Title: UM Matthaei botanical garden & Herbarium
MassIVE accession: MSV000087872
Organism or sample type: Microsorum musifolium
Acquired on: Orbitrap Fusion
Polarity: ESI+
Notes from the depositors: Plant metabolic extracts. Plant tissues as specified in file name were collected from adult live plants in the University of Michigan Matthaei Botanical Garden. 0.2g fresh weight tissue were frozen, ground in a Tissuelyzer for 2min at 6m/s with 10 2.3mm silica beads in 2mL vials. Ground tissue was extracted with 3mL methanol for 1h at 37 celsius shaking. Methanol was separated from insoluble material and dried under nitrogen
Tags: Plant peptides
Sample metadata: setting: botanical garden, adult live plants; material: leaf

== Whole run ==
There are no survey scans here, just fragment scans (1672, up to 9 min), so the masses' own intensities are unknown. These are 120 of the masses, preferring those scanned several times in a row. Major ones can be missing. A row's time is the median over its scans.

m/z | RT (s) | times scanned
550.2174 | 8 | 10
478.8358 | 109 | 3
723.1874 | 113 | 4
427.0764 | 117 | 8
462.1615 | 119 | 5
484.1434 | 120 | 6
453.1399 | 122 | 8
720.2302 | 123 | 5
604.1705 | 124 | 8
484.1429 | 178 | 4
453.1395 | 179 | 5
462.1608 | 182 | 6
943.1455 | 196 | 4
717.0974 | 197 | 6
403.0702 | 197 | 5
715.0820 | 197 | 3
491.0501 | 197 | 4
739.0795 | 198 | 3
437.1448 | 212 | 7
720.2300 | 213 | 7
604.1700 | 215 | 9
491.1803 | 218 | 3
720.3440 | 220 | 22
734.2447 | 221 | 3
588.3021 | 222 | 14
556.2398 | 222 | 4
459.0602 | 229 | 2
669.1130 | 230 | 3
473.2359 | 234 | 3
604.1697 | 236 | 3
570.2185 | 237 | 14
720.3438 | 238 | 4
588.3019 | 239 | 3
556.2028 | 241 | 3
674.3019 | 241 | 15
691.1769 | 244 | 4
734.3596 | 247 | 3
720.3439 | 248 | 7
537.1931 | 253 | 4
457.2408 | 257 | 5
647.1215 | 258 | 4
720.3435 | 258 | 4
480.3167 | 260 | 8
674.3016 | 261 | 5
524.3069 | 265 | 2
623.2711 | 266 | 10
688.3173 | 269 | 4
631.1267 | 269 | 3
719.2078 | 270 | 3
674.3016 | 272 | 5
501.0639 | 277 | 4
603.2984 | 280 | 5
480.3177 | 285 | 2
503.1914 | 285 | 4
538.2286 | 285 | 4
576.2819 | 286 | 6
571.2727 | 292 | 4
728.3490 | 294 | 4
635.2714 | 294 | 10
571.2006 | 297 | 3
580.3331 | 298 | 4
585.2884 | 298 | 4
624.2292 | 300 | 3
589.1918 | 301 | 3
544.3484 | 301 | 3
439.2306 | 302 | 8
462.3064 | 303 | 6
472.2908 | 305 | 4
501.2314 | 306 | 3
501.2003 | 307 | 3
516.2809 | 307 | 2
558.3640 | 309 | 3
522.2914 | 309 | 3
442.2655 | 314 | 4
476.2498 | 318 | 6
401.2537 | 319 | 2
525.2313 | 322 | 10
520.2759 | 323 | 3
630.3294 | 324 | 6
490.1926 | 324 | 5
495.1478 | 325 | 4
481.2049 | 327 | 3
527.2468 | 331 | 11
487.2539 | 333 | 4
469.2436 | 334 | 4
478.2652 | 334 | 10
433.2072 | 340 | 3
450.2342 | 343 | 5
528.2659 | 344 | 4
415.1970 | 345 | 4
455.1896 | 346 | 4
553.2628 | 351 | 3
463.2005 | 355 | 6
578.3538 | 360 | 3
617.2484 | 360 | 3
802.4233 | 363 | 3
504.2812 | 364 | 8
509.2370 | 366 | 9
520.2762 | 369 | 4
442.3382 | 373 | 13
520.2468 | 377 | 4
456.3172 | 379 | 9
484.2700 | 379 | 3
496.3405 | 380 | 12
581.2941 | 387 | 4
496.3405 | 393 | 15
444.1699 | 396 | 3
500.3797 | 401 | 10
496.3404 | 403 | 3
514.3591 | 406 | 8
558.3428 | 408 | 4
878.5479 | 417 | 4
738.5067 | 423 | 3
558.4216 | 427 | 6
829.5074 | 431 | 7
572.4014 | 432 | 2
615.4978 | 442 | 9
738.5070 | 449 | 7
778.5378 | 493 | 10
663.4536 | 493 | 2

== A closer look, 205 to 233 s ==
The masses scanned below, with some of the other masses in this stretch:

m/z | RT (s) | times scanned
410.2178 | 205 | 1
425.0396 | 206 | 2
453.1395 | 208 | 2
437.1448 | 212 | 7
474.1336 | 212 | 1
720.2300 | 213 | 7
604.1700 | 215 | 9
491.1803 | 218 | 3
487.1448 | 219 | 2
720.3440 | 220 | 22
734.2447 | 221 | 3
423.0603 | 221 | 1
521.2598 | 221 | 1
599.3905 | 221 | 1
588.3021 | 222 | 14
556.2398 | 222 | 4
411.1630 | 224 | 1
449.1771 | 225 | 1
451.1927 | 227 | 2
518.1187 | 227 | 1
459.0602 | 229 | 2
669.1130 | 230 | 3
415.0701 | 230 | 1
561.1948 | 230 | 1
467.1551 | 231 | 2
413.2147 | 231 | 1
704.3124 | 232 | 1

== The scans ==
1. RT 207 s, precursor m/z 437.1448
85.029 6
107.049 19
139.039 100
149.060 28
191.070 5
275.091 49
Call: [M+H]+ of C21H24O10: OCC1OC(Oc2cc(O)c3c(c2)OC(c2ccc(O)cc2)C(O)C3)C(O)C(O)C1O, or an isomer much like it. Class: Flavonoids.
Candidates for C21H24O10 [M+H]+, with the chance of each: OCC1OC(Oc2cc(O)c3c(c2)OC(c2ccc(O)cc2)C(O)C3)C(O)C(O)C1O 0.39; epiafzelechin 3-o-beta-d-allopyranoside, OCC1OC(OC2Cc3c(O)cc(O)cc3OC2c2ccc(O)cc2)C(O)C(O)C1O 0.07; OCC1OC(Oc2cc(O)cc3c2CC(O)C(c2ccc(O)cc2)O3)C(O)C(O)C1O 0.04; OCC1OC(Oc2ccc(C3Oc4cc(O)cc(O)c4CC3O)cc2)C(O)C(O)C1O 0.04; not listed 0.46
Annotated peaks: 275.091 C15H15O5+ (C6H10O5 lost); 191.070 C11H11O3+; 149.060 C9H9O2+; 139.039 C7H7O3+; 107.049 C7H7O+; 85.029 C4H5O2+

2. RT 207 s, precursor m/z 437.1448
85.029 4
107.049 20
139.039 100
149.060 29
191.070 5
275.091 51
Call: Composition C21H25O10+; not identified further. Class: Flavonoids.
Annotated peaks: 275.091 C15H15O5+ (C6H10O5 lost); 191.070 C11H11O3+; 149.060 C9H9O2+; 139.039 C7H7O3+; 107.049 C7H7O+; 85.029 C4H5O2+

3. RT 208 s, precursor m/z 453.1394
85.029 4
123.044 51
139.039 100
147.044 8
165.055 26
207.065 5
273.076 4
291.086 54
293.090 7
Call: [M+H]+ of C21H24O11; a weak lead is Catechin 7-O-glucopyranoside, OCC1OC(Oc2cc(O)c3c(c2)OC(c2ccc(O)c(O)c2)C(O)C3)C(O)C(O)C1O or something close to it. Class: Flavonoids.
Candidates for C21H24O11 [M+H]+, with the chance of each: Catechin 7-O-glucopyranoside, OCC1OC(Oc2cc(O)c3c(c2)OC(c2ccc(O)c(O)c2)C(O)C3)C(O)C(O)C1O 0.41; Catechin-5-O-glucoside, OCC1OC(Oc2cc(O)cc3c2CC(O)C(c2ccc(O)c(O)c2)O3)C(O)C(O)C1O 0.17; Catechin 4'-O-glucopyranoside, OCC1OC(Oc2ccc(C3Oc4cc(O)cc(O)c4CC3O)cc2O)C(O)C(O)C1O 0.07; Catechin 3'-glucoside, OCC1OC(Oc2cc(C3Oc4cc(O)cc(O)c4CC3O)ccc2O)C(O)C(O)C1O 0.05; not listed 0.30
Annotated peaks: 291.086 C15H15O6+ (C6H10O5 lost); 273.076 C15H13O5+ (C6H12O6 lost); 207.065 C11H11O4+; 165.055 C9H9O3+; 147.044 C9H7O2+; 139.039 C7H7O3+; 123.044 C7H7O2+; 85.029 C4H5O2+

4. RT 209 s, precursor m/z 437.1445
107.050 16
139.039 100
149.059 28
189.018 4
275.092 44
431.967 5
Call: Composition C21H25O10+; not identified further. Class: Flavonoids.
Annotated peaks: 275.092 C15H15O5+ (C6H10O5 lost); 149.059 C9H9O2+; 139.039 C7H7O3+; 107.050 C7H7O+

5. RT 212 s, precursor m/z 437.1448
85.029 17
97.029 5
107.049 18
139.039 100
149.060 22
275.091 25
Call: [M+H]+ of C21H24O10: OCC1OC(Oc2cc(O)c3c(c2)OC(c2ccc(O)cc2)C(O)C3)C(O)C(O)C1O, or an isomer much like it.
Candidates for C21H24O10 [M+H]+, with the chance of each: OCC1OC(Oc2cc(O)c3c(c2)OC(c2ccc(O)cc2)C(O)C3)C(O)C(O)C1O 0.38; epiafzelechin 3-o-beta-d-allopyranoside, OCC1OC(OC2Cc3c(O)cc(O)cc3OC2c2ccc(O)cc2)C(O)C(O)C1O 0.07; OCC1OC(Oc2cc(O)cc3c2CC(O)C(c2ccc(O)cc2)O3)C(O)C(O)C1O 0.04; OCC1OC(Oc2ccc(C3Oc4cc(O)cc(O)c4CC3O)cc2)C(O)C(O)C1O 0.04; not listed 0.47
Annotated peaks: 275.091 C15H15O5+ (C6H10O5 lost); 149.060 C9H9O2+; 139.039 C7H7O3+; 107.049 C7H7O+; 97.029 C5H5O2+; 85.029 C4H5O2+

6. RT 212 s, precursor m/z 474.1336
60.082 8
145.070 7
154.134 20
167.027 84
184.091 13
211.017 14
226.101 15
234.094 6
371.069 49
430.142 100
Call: Precursor loses CO2 to 430.142. Tentative formulas, best first: C22H24N3O7S+, score 0.55. Top candidate: [M+H]+ of C22H23N3O7S. Assuming C22H24N3O7S+: peaks explained: 430.142 C21H24N3O5S+, 371.069 C18H15N2O5S+, 234.094 C13H16NOS+, 226.101 C10H16N3OS+, 211.017 C8H7N2O3S+, 184.091 C8H14N3S+, 167.027 C7H7N2OS+, 154.134 C8H16N3+, 60.082 C3H10N+.

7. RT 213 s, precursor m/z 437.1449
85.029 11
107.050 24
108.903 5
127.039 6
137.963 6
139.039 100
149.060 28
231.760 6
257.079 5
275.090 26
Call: [M+H]+ of C21H24O10: OCC1OC(Oc2cc(O)c3c(c2)OC(c2ccc(O)cc2)C(O)C3)C(O)C(O)C1O, or an isomer much like it. Class: Flavonoids.
Candidates for C21H24O10 [M+H]+, with the chance of each: OCC1OC(Oc2cc(O)c3c(c2)OC(c2ccc(O)cc2)C(O)C3)C(O)C(O)C1O 0.37; epiafzelechin 3-o-beta-d-allopyranoside, OCC1OC(OC2Cc3c(O)cc(O)cc3OC2c2ccc(O)cc2)C(O)C(O)C1O 0.07; OCC1OC(Oc2cc(O)cc3c2CC(O)C(c2ccc(O)cc2)O3)C(O)C(O)C1O 0.04; OCC1OC(Oc2ccc(C3Oc4cc(O)cc(O)c4CC3O)cc2)C(O)C(O)C1O 0.04; not listed 0.48
Annotated peaks: 275.090 C15H15O5+ (C6H10O5 lost); 149.060 C9H9O2+; 139.039 C7H7O3+; 127.039 C6H7O3+; 107.050 C7H7O+; 85.029 C4H5O2+

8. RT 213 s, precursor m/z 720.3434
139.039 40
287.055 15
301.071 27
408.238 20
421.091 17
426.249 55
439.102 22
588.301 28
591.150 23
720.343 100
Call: Formula C33H44F3N9O6 ([M+H]+), rings plus double bonds: 15. No structure assigned.
Annotated peaks: 720.343 C33H45F3N9O6+ (precursor); 421.091 C21H16F3O6+; 139.039 C7H7O3+

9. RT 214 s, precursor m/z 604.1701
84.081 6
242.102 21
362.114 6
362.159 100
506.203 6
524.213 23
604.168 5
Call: Precursor loses SO3 to 524.213. Small ions: 84.081 C5H10N+. Tentative formulas, best first: C25H34NO14S+, score 0.22.

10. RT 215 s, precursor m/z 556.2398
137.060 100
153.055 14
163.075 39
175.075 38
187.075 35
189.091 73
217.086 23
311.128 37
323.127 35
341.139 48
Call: C26H34O12, [M+NH4]+, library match (level 2). SMILES COc1cc(C(O)C2COC(c3ccc(OC4OC(CO)C(O)C(O)C4O)c(OC)c3)C2CO)ccc1O A positional isomer or stereoisomer could give the same spectrum. Compound class: Lignans, neolignans and related compounds > Lignan glycosides.
Annotated peaks: 217.086 C13H13O3+; 189.091 C12H13O2+; 187.075 C12H11O2+; 175.075 C11H11O2+; 163.075 C10H11O2+; 153.055 C8H9O3+; 137.060 C8H9O2+

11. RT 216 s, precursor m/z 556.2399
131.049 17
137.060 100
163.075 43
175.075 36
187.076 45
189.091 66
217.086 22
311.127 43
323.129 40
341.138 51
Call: [M+NH4]+ of C26H34O12; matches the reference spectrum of COc1cc(C(O)C2COC(c3ccc(OC4OC(CO)C(O)C(O)C4O)c(OC)c3)C2CO)ccc1O. Stereochemistry is not determined.
Annotated peaks: 217.086 C13H13O3+; 189.091 C12H13O2+; 187.076 C12H11O2+; 175.075 C11H11O2+; 163.075 C10H11O2+; 137.060 C8H9O2+

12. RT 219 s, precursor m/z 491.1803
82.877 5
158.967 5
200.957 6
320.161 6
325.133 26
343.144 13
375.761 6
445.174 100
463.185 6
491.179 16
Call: Precursor loses CH2O2 to 445.174. Tentative formulas, best first: C23H33NaO8P+, score 0.54. Top candidate: [M+Na]+ of C23H33O8P. Assuming C23H33NaO8P+: assigned ions: 463.185 C22H33NaO7P+, 445.174 C22H31NaO6P+, 343.144 C18H25NaO3P+, 200.957 C4H3NaO6P+.

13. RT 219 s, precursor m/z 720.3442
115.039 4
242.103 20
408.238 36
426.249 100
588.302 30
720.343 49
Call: Precursor loses C5H8O4 to 588.302. Tentative formulas, best first: C33H54NO16+, score 0.78. Assuming C33H54NO16+: assigned ions: 588.302 C28H46NO12+, 426.249 C22H36NO7+, 408.238 C22H34NO6+, 242.103 C11H16NO5+, 115.039 C5H7O3+.

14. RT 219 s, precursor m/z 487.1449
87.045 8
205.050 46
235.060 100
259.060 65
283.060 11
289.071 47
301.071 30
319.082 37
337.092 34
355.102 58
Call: Ion C21H27O13+, likely [M+H]+ of C21H26O13; structure open. Class: Organooxygen compounds.
Candidates for C21H26O13 [M+H]+, with the chance of each: Cc1cc(=O)c2c(O)c(C3OC(COC4OCC(O)(CO)C4O)C(O)C(O)C3O)c(O)cc2o1 (in silico) 0.12; not listed 0.88
Annotated peaks: 355.102 C16H19O9+ (C5H8O4 lost); 337.092 C16H17O8+ (C5H10O5 lost); 319.082 C16H15O7+ (C5H12O6 lost); 289.071 C15H13O6+ (C6H14O7 lost); 259.060 C14H11O5+; 235.060 C12H11O5+; 205.050 C11H9O4+; 87.045 C4H7O2+

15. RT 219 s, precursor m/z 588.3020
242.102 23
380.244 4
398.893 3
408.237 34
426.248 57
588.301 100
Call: Best ion formula, uncertain: C28H46NO12+.
Annotated peaks: 588.301 C28H46NO12+ (precursor); 426.248 C22H36NO7+ (C6H10O5 lost); 408.237 C22H34NO6+ (C6H12O6 lost); 380.244 C21H34NO5+; 242.102 C11H16NO5+

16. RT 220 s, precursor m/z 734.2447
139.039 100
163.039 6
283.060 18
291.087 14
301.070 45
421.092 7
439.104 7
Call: Tentative formulas, best first: C38H40NO14+, score 0.59. Assuming C38H40NO14+: fragment formulas: 439.104 C23H19O9+, 421.092 C23H17O8+, 301.070 C16H13O6+, 291.087 C15H15O6+, 283.060 C16H11O5+, 163.039 C9H7O3+, 139.039 C7H7O3+.

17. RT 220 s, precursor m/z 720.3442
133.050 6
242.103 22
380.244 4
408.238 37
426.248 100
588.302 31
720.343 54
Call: Precursor loses C5H8O4 to 588.302. Tentative formulas, best first: C33H54NO16+, score 0.83. Assuming C33H54NO16+: peaks explained: 588.302 C28H46NO12+, 426.248 C22H36NO7+, 408.238 C22H34NO6+, 380.244 C21H34NO5+, 242.103 C11H16NO5+, 133.050 C5H9O4+.

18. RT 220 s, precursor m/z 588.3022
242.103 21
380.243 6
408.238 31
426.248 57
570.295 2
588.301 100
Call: Best ion formula, uncertain: C28H46NO12+.
Annotated peaks: 588.301 C28H46NO12+ (precursor); 426.248 C22H36NO7+ (C6H10O5 lost); 408.238 C22H34NO6+ (C6H12O6 lost); 380.243 C21H34NO5+; 242.103 C11H16NO5+

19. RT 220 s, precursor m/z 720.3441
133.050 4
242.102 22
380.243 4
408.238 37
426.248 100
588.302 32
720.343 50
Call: Precursor loses C5H8O4 to 588.302. Tentative formulas, best first: C33H54NO16+, score 0.84. Assuming C33H54NO16+: fragment formulas: 588.302 C28H46NO12+, 426.248 C22H36NO7+, 408.238 C22H34NO6+, 380.243 C21H34NO5+, 242.102 C11H16NO5+, 133.050 C5H9O4+.

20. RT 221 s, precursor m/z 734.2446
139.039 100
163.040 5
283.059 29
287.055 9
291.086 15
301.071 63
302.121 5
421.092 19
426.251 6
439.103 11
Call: Tentative formulas, best first: C38H40NO14+, score 0.53. Assuming C38H40NO14+: fragment formulas: 439.103 C23H19O9+, 421.092 C23H17O8+, 301.071 C16H13O6+, 291.086 C15H15O6+, 287.055 C15H11O6+, 283.059 C16H11O5+, 163.040 C9H7O3+, 139.039 C7H7O3+.

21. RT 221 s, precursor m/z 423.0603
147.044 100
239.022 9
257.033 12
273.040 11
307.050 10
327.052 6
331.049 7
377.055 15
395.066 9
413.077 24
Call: Reads as calcium adduct ion (CaC17H19O10+).

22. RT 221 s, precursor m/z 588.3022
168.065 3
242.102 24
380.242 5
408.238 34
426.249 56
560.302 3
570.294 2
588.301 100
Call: Best ion formula, uncertain: C28H46NO12+.
Annotated peaks: 588.301 C28H46NO12+ (precursor); 426.249 C22H36NO7+ (C6H10O5 lost); 408.238 C22H34NO6+ (C6H12O6 lost); 380.242 C21H34NO5+; 242.102 C11H16NO5+; 168.065 C8H10NO3+

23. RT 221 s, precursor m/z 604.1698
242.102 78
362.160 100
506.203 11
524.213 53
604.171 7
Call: Precursor loses SO3 to 524.213. Tentative formulas, best first: C25H34NO14S+, score 0.30.

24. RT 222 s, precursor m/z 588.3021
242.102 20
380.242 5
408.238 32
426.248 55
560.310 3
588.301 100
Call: Best ion formula, uncertain: C28H46NO12+.
Annotated peaks: 588.301 C28H46NO12+ (precursor); 426.248 C22H36NO7+ (C6H10O5 lost); 408.238 C22H34NO6+ (C6H12O6 lost); 380.242 C21H34NO5+; 242.102 C11H16NO5+

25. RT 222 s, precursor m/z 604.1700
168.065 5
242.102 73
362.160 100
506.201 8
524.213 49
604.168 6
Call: Precursor loses SO3 to 524.213. Tentative formulas, best first: C25H34NO14S+, score 0.39.

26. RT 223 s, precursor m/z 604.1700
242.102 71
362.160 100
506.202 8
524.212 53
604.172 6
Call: Precursor loses SO3 to 524.212. Tentative formulas, best first: C25H34NO14S+, score 0.39.

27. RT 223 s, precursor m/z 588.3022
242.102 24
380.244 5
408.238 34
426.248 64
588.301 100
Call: Best ion formula, uncertain: C28H46NO12+.
Annotated peaks: 588.301 C28H46NO12+ (precursor); 426.248 C22H36NO7+ (C6H10O5 lost); 408.238 C22H34NO6+ (C6H12O6 lost); 380.244 C21H34NO5+; 242.102 C11H16NO5+

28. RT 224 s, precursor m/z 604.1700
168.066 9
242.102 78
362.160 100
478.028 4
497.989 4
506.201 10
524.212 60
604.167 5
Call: Precursor loses SO3 to 524.212. Tentative formulas, best first: C25H34NO14S+, score 0.83. Top candidate: [M+NH4]+ of C25H30O14S. Assuming C25H34NO14S+: assigned product ions: 524.212 C25H34NO11+, 506.201 C25H32NO10+, 478.028 C16H16NO14S+, 362.160 C19H24NO6+, 242.102 C11H16NO5+, 168.066 C8H10NO3+.

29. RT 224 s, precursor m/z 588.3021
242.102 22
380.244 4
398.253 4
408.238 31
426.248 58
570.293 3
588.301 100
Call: Best ion formula, uncertain: C28H46NO12+.
Annotated peaks: 588.301 C28H46NO12+ (precursor); 570.293 C28H44NO11+ (H2O lost); 426.248 C22H36NO7+ (C6H10O5 lost); 408.238 C22H34NO6+ (C6H12O6 lost); 398.253 C21H36NO6+ (C7H10O6 lost); 380.244 C21H34NO5+; 242.102 C11H16NO5+

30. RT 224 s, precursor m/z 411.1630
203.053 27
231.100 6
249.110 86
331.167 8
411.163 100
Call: Ion C18H28NaO9+, likely [M+Na]+ of C18H28O9; structure open.
Candidates for C18H28O9 [M+Na]+, with the chance of each: 12:4+3O fatty acyl hexoside, O=C(O)CC1CCC(=O)C1CC=CCCOC1OC(CO)C(O)C(O)C1O 0.07; beta-Glucopyranosyl-11-hydroxyjasmonic acid, CC(C=CCC1C(=O)CCC1CC(=O)O)OC1OC(CO)C(O)C(O)C1O 0.07; CC=CC(CC1C(=O)CCC1CC(=O)O)OC1OC(CO)C(O)C(O)C1O 0.04; not listed 0.82
Annotated peaks: 411.163 C18H28NaO9+ (precursor); 249.110 C12H18NaO4+ (C6H10O5 lost); 231.100 C12H16NaO3+ (C6H12O6 lost); 203.053 C6H12NaO6+

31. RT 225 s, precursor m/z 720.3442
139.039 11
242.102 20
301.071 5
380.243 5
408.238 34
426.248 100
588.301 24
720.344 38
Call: Precursor loses C5H8O4 to 588.301. Tentative formulas, best first: C33H54NO16+, score 0.73. Assuming C33H54NO16+: peaks explained: 588.301 C28H46NO12+, 426.248 C22H36NO7+, 408.238 C22H34NO6+, 380.243 C21H34NO5+, 301.071 C16H13O6+, 242.102 C11H16NO5+, 139.039 C7H7O3+.

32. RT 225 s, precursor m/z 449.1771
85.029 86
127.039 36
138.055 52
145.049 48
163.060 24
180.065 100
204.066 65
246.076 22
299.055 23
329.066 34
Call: Tentative formulas, best first: C18H29N2O11+, score 0.67. Top candidate: [M+H]+ of C18H28N2O11. Assuming C18H29N2O11+: assigned product ions: 246.076 C13H12NO4+, 204.066 C11H10NO3+, 180.065 C9H10NO3+, 163.060 C6H11O5+, 145.049 C6H9O4+, 138.055 C7H8NO2+, 127.039 C6H7O3+, 85.029 C4H5O2+.

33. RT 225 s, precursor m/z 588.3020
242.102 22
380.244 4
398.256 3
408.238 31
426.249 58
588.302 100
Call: Best ion formula, uncertain: C28H46NO12+.
Annotated peaks: 588.302 C28H46NO12+ (precursor); 426.249 C22H36NO7+ (C6H10O5 lost); 408.238 C22H34NO6+ (C6H12O6 lost); 380.244 C21H34NO5+; 242.102 C11H16NO5+

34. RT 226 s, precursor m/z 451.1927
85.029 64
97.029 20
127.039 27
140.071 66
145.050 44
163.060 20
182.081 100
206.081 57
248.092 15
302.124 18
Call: Ion C18H31N2O11+, likely [M+NH4]+ of C18H27NO11; structure open.
Annotated peaks: 302.124 C13H20NO7+ (C5H11NO4 lost); 248.092 C13H14NO4+; 206.081 C11H12NO3+; 182.081 C9H12NO3+; 163.060 C6H11O5+; 145.050 C6H9O4+; 140.071 C7H10NO2+; 127.039 C6H7O3+; 97.029 C5H5O2+; 85.029 C4H5O2+

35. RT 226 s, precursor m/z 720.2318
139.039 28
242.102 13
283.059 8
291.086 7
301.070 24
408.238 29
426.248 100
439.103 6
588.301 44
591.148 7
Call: Best ion formula, uncertain: C30H42NO19+. Another ion of the same compound would help confirm this.
Annotated peaks: 426.248 C22H36NO7+; 408.238 C22H34NO6+; 301.070 C16H13O6+; 291.086 C15H15O6+; 283.059 C16H11O5+; 242.102 C11H16NO5+; 139.039 C7H7O3+

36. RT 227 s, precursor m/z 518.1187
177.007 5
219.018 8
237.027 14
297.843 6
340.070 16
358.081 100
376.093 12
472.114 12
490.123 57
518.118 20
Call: Precursor loses CO to 490.123, CH2O2 to 472.114. Tentative formulas, best first: C22H26NNaO10P+, score 0.33.

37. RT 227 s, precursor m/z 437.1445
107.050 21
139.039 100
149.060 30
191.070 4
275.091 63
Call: Composition C21H25O10+; not identified further. Class: Flavonoids.
Annotated peaks: 275.091 C15H15O5+ (C6H10O5 lost); 191.070 C11H11O3+; 149.060 C9H9O2+; 139.039 C7H7O3+; 107.050 C7H7O+

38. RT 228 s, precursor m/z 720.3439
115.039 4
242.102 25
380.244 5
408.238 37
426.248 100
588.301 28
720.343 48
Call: Precursor loses C5H8O4 to 588.301. Tentative formulas, best first: C33H54NO16+, score 0.74. Assuming C33H54NO16+: peaks explained: 588.301 C28H46NO12+, 426.248 C22H36NO7+, 408.238 C22H34NO6+, 380.244 C21H34NO5+, 242.102 C11H16NO5+, 115.039 C5H7O3+.

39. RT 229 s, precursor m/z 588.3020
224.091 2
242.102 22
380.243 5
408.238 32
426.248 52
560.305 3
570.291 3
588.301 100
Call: Best ion formula, uncertain: C28H46NO12+.
Annotated peaks: 588.301 C28H46NO12+ (precursor); 570.291 C28H44NO11+ (H2O lost); 560.305 C27H46NO11+ (CO lost); 426.248 C22H36NO7+ (C6H10O5 lost); 408.238 C22H34NO6+ (C6H12O6 lost); 380.243 C21H34NO5+; 242.102 C11H16NO5+

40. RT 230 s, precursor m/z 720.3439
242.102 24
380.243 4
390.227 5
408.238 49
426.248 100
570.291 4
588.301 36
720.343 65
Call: Level 4: C33H54NO16+.
Annotated peaks: 720.343 C33H54NO16+ (precursor); 588.301 C28H46NO12+ (C5H8O4 lost); 570.291 C28H44NO11+ (C5H10O5 lost); 426.248 C22H36NO7+; 408.238 C22H34NO6+; 390.227 C22H32NO5+; 380.243 C21H34NO5+; 242.102 C11H16NO5+

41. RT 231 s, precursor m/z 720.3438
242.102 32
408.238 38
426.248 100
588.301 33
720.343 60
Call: Precursor loses C5H8O4 to 588.301. Tentative formulas, best first: C33H54NO16+, score 0.85. Assuming C33H54NO16+: assigned product ions: 588.301 C28H46NO12+, 426.248 C22H36NO7+, 408.238 C22H34NO6+, 242.102 C11H16NO5+.

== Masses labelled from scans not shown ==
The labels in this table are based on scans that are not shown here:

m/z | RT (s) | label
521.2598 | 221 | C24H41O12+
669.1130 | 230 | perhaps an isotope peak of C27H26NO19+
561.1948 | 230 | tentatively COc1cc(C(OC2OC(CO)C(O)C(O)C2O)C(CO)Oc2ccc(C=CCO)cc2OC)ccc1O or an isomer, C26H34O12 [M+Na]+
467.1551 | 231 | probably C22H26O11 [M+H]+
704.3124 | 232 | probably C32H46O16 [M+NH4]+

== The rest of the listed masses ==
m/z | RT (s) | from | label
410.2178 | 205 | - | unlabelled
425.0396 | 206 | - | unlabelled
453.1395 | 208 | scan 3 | tentatively Catechin 7-O-glucopyranoside or an isomer, C21H24O11 [M+H]+
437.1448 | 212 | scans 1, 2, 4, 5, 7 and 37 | OCC1OC(Oc2cc(O)c3c(c2)OC(c2ccc(O)cc2)C(O)C3)C(O)C(O)C1O or an isomer, C21H24O10 [M+H]+
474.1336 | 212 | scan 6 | unlabelled
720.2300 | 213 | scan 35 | tentatively C30H42NO19+
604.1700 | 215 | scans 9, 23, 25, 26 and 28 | unlabelled
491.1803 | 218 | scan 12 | unlabelled
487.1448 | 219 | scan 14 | probably C21H26O13 [M+H]+
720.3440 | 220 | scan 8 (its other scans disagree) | probably C33H44F3N9O6 [M+H]+
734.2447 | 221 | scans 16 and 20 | unlabelled
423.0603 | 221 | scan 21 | probably a calcium adduct ion
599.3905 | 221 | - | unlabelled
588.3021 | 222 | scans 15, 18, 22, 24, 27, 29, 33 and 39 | tentatively C28H46NO12+
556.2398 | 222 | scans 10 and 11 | putatively COc1cc(C(O)C2COC(c3ccc(OC4OC(CO)C(O)C(O)C4O)c(OC)c3)C2CO)ccc1O or an isomer, C26H34O12 [M+NH4]+
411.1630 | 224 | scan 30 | probably C18H28O9 [M+Na]+
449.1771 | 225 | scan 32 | unlabelled
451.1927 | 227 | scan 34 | probably C18H27NO11 [M+NH4]+
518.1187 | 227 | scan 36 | unlabelled
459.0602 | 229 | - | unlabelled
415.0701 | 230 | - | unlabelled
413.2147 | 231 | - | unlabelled